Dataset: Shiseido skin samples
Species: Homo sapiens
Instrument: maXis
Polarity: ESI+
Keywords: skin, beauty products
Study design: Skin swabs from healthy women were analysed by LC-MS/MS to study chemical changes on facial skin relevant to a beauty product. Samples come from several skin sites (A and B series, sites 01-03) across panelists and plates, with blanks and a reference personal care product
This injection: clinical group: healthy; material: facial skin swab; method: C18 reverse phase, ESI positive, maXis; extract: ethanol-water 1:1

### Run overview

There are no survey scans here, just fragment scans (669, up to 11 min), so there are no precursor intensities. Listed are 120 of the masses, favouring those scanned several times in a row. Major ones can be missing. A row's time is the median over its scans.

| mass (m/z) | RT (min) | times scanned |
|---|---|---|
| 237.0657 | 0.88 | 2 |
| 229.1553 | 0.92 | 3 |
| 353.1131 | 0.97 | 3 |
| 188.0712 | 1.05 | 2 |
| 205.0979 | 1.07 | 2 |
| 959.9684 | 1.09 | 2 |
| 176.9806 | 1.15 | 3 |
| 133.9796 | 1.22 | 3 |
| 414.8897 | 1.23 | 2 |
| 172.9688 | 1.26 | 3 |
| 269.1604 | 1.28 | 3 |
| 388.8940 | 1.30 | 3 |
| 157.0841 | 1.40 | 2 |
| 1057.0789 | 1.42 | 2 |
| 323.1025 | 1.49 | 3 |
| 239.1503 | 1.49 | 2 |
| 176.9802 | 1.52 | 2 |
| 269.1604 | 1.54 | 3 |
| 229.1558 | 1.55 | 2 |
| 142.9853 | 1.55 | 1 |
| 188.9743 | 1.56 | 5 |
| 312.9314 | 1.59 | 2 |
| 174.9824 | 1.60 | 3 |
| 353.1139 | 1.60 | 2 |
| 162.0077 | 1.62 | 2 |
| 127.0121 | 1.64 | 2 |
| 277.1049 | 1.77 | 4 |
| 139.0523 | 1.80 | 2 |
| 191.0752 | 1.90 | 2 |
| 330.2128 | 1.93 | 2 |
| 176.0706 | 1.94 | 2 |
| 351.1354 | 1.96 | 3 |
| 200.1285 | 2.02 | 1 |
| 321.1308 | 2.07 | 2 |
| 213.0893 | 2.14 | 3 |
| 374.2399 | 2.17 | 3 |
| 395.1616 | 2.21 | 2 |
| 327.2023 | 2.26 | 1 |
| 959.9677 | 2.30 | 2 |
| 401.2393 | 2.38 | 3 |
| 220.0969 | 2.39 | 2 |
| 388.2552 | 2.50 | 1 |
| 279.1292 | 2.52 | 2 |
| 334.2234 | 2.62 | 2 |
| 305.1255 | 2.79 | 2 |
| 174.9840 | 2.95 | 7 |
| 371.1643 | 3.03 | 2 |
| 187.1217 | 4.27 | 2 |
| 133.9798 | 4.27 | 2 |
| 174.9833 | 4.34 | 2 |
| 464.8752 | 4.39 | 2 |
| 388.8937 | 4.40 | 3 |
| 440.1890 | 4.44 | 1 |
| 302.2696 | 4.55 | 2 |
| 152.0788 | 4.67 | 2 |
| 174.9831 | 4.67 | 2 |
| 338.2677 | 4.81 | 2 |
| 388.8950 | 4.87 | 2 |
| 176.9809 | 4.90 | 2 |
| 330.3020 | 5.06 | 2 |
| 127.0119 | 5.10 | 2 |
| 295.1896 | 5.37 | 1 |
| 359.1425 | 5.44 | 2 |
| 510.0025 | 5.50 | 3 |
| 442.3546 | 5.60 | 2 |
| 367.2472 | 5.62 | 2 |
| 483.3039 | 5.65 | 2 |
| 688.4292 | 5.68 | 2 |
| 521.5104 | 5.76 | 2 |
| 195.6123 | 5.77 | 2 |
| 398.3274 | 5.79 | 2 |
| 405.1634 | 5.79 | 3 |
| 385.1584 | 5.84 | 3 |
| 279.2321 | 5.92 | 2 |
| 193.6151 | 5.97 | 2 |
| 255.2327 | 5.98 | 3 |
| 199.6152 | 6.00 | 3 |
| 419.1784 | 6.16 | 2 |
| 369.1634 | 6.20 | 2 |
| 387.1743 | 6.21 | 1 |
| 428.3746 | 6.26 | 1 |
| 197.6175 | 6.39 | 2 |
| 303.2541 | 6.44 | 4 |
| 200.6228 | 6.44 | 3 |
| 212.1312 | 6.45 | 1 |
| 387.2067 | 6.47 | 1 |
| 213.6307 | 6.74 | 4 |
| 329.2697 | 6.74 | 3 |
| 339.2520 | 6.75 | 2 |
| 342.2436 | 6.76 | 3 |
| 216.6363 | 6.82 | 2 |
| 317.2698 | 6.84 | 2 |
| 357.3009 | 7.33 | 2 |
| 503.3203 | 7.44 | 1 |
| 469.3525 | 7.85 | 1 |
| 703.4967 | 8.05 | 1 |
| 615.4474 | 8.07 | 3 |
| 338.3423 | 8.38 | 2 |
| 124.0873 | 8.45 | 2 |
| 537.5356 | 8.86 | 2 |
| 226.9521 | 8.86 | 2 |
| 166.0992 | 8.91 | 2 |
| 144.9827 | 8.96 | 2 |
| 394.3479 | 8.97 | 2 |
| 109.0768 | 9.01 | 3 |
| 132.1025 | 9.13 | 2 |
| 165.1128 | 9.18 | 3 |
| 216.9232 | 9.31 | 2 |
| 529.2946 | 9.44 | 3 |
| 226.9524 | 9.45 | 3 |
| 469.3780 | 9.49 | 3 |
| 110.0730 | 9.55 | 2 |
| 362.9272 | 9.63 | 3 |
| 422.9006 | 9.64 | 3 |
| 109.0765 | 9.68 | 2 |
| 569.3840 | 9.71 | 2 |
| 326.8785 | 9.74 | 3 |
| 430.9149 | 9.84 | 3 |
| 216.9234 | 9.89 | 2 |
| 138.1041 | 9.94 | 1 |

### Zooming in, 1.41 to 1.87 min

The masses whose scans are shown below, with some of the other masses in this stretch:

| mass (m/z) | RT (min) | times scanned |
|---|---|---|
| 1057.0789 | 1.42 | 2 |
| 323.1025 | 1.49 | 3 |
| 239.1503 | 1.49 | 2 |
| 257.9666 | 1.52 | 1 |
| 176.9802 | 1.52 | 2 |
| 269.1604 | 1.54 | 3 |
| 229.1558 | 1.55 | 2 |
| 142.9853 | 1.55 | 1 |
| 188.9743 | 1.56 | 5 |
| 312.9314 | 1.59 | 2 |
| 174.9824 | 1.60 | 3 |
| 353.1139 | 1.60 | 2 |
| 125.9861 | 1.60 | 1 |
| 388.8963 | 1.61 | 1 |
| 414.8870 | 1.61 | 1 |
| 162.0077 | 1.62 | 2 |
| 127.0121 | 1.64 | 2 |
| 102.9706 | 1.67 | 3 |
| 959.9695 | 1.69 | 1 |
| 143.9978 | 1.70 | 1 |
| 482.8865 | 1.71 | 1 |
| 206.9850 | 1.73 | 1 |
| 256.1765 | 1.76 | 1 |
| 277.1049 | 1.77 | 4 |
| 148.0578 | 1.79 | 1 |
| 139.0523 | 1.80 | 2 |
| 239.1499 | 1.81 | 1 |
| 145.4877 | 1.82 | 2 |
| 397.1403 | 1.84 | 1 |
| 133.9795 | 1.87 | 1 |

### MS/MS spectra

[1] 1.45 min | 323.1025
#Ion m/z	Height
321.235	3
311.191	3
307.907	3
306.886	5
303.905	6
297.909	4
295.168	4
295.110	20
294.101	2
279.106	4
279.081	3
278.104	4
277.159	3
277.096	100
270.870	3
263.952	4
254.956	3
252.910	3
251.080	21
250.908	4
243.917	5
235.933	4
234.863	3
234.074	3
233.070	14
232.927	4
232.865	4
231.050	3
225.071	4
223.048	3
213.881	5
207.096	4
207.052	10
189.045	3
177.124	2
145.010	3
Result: Best ion formula, uncertain: C18H15N2O4+. A better scan would help confirm this.
Fragment ions:
- m/z 233.070 C15H9N2O+ (loss of C3H6O3)
- m/z 251.080 C15H11N2O2+ (loss of C3H4O2)
- m/z 277.096 C17H13N2O2+ (loss of CH2O2)
- m/z 295.110 C17H15N2O3+ (loss of CO)
Ranked candidates for C18H14N2O4 [M+H]+:
- CC(C(=O)O)N1C(=O)c2ccccc2N2C(=O)c3ccccc3C21 (in silico), p=0.12
- not listed, p=0.88

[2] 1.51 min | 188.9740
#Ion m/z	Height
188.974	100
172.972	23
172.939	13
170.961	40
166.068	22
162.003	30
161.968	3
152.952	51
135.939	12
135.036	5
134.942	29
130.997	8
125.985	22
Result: Reads as inorganic or metal-containing ion.

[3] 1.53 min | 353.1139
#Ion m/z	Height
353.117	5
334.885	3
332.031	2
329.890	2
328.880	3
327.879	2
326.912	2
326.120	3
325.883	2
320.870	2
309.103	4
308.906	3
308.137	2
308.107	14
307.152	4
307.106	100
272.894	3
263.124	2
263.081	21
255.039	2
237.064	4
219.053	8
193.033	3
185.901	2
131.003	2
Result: Best ion formula, uncertain: C19H17N2O5+. A better scan would help confirm this.
Fragment ions:
- m/z 263.081 C16H11N2O2+ (loss of C3H6O3)
- m/z 307.106 C18H15N2O3+ (loss of CH2O2)
- m/z 353.117 C19H17N2O5+ (precursor)

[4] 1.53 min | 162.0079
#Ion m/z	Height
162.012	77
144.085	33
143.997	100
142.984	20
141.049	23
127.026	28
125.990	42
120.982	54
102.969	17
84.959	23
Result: Reads as inorganic or metal-containing ion.

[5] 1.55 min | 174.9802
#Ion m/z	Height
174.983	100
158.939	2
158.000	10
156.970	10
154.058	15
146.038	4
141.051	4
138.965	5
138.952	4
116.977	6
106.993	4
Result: Reads as inorganic or metal-containing ion. A better scan would help confirm this.

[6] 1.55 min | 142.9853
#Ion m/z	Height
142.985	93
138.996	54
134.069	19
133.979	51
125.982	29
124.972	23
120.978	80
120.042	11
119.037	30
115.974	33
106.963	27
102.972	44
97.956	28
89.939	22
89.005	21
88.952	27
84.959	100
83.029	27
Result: Reads as inorganic or metal-containing ion.

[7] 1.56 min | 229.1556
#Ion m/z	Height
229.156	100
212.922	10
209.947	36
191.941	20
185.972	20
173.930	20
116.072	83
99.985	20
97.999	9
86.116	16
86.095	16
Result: Composition C11H21N2O3+; not identified further. A better scan would help confirm this.

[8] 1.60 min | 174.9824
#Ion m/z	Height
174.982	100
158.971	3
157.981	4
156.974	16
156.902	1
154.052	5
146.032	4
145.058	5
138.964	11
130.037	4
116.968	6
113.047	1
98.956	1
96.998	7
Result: Reads as inorganic or metal-containing ion. A better scan would help confirm this.

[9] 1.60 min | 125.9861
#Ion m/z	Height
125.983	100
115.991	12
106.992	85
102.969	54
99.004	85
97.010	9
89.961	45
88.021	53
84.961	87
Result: Reads as inorganic or metal-containing ion. A better scan would help confirm this.

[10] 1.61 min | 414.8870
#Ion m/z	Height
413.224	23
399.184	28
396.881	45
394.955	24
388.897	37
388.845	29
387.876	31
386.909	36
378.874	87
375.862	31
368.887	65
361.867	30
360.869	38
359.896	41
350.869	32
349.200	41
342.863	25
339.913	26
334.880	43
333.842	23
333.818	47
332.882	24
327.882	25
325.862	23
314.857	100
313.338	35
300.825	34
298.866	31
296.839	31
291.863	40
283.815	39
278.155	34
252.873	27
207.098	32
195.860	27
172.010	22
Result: Losses from the precursor: HCN to 387.876, CH2O2 + H2O to 350.869.

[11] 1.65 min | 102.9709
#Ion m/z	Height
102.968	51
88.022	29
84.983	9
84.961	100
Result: Reads as inorganic or metal-containing ion.

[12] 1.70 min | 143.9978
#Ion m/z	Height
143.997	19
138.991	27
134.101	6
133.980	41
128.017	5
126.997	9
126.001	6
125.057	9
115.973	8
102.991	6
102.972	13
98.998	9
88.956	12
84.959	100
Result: Reads as inorganic or metal-containing ion.

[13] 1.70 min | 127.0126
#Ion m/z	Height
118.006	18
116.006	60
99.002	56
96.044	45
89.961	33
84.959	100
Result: Reads as inorganic or metal-containing ion. A better scan would help confirm this.

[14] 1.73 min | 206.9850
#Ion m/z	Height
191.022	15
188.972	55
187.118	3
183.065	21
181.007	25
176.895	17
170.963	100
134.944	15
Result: Reads as inorganic or metal-containing ion. A better scan would help confirm this.

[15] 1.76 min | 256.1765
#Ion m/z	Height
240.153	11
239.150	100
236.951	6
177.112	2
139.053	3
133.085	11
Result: [M+NH4]+ of C10H22O6, probably pentaethylene glycol, OCCOCCOCCOCCOCCO.
Fragment ions:
- m/z 133.085 C6H13O3+
- m/z 239.150 C10H23O6+ (loss of NH3)
Ranked candidates for C10H22O6 [M+NH4]+:
- pentaethylene glycol, OCCOCCOCCOCCOCCO, p=0.90
- not listed, p=0.10

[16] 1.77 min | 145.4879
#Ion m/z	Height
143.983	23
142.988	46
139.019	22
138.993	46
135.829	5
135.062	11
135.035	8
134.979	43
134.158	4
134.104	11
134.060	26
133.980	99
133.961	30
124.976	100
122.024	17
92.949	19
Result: Reads as inorganic or metal-containing ion.

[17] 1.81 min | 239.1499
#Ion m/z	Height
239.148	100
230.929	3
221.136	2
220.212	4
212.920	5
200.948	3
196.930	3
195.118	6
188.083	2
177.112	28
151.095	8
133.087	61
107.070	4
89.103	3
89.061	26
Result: Comes out with scan 15, and the two masses fit one molecule, C10H22O6, as [M+NH4]+ there and [M+H]+ here. pentaethylene glycol, OCCOCCOCCOCCOCCO; C10H22O6, [M+H]+. No standard was run. Class: Organooxygen compounds.
Fragment ions:
- m/z 89.061 C4H9O2+
- m/z 107.070 C4H11O3+
- m/z 133.087 C6H13O3+
- m/z 177.112 C8H17O4+ (loss of C2H6O2)
- m/z 239.148 C10H23O6+ (precursor)
Ranked candidates for C10H22O6 [M+H]+:
- pentaethylene glycol, OCCOCCOCCOCCOCCO, p=0.91
- not listed, p=0.09

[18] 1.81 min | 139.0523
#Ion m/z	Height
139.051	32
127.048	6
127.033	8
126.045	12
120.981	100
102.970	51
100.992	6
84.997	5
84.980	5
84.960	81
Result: Reads as inorganic or metal-containing ion.

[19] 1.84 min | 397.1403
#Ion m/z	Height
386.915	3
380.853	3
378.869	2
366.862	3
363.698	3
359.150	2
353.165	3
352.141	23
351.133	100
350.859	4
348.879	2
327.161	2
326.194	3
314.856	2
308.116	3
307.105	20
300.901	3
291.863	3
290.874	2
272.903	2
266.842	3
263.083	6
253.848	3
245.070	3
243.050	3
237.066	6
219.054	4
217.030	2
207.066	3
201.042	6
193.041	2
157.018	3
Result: Losses from the precursor: CH2O2 to 351.133. Candidate ion formulas, none certain: C21H21N2O6+, score 0.76. The first would be C21H20N2O6 as [M+H]+. If C21H21N2O6+: fragments: 351.133 C20H19N2O4+, 263.083 C16H11N2O2+, 237.066 C14H9N2O2+.

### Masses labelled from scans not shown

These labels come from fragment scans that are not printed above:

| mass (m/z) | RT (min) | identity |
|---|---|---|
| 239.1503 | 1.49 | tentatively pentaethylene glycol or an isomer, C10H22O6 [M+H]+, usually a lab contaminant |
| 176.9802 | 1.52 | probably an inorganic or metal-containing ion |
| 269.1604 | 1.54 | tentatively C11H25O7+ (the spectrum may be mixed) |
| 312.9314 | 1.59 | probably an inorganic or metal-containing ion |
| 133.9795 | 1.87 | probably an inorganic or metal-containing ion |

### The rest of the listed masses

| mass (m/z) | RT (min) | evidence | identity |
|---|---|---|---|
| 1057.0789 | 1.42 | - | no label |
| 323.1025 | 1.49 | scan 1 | tentatively C18H15N2O4+ |
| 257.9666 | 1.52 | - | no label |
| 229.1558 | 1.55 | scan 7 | probably C11H21N2O3+ |
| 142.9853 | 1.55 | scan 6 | probably an inorganic or metal-containing ion |
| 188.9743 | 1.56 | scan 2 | probably an inorganic or metal-containing ion |
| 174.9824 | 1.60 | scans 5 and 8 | probably an inorganic or metal-containing ion |
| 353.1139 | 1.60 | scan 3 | tentatively C19H17N2O5+ |
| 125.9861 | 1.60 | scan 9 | probably an inorganic or metal-containing ion |
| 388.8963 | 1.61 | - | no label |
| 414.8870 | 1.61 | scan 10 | no label |
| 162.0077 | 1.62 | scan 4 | probably an inorganic or metal-containing ion |
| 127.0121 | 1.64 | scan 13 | probably an inorganic or metal-containing ion |
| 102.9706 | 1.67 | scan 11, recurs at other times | probably an inorganic or metal-containing ion (perhaps background, or a peak's tail) |
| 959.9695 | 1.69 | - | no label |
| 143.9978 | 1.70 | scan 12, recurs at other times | probably an inorganic or metal-containing ion (perhaps background, or a peak's tail) |
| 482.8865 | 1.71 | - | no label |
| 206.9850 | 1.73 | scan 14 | probably an inorganic or metal-containing ion |
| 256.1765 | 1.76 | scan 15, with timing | probably [M+NH4]+ of the molecule that gives 239.1499 (pentaethylene glycol), usually a lab contaminant |
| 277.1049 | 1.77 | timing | probably [M+K]+ of the molecule that gives 239.1499 (pentaethylene glycol), usually a lab contaminant |
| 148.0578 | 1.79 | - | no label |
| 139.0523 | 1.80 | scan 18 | probably an inorganic or metal-containing ion |
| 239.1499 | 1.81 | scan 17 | pentaethylene glycol, C10H22O6 [M+H]+, usually a lab contaminant |
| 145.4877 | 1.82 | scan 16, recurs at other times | probably an inorganic or metal-containing ion (perhaps background, or a peak's tail) |
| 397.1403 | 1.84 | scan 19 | no label |

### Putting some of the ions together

- At 1.81 min, 3 masses probably come from one molecule, pentaethylene glycol (C10H22O6), usually a lab contaminant: 239.1499 [M+H]+, 256.1765 [M+NH4]+ and 277.1049 [M+K]+.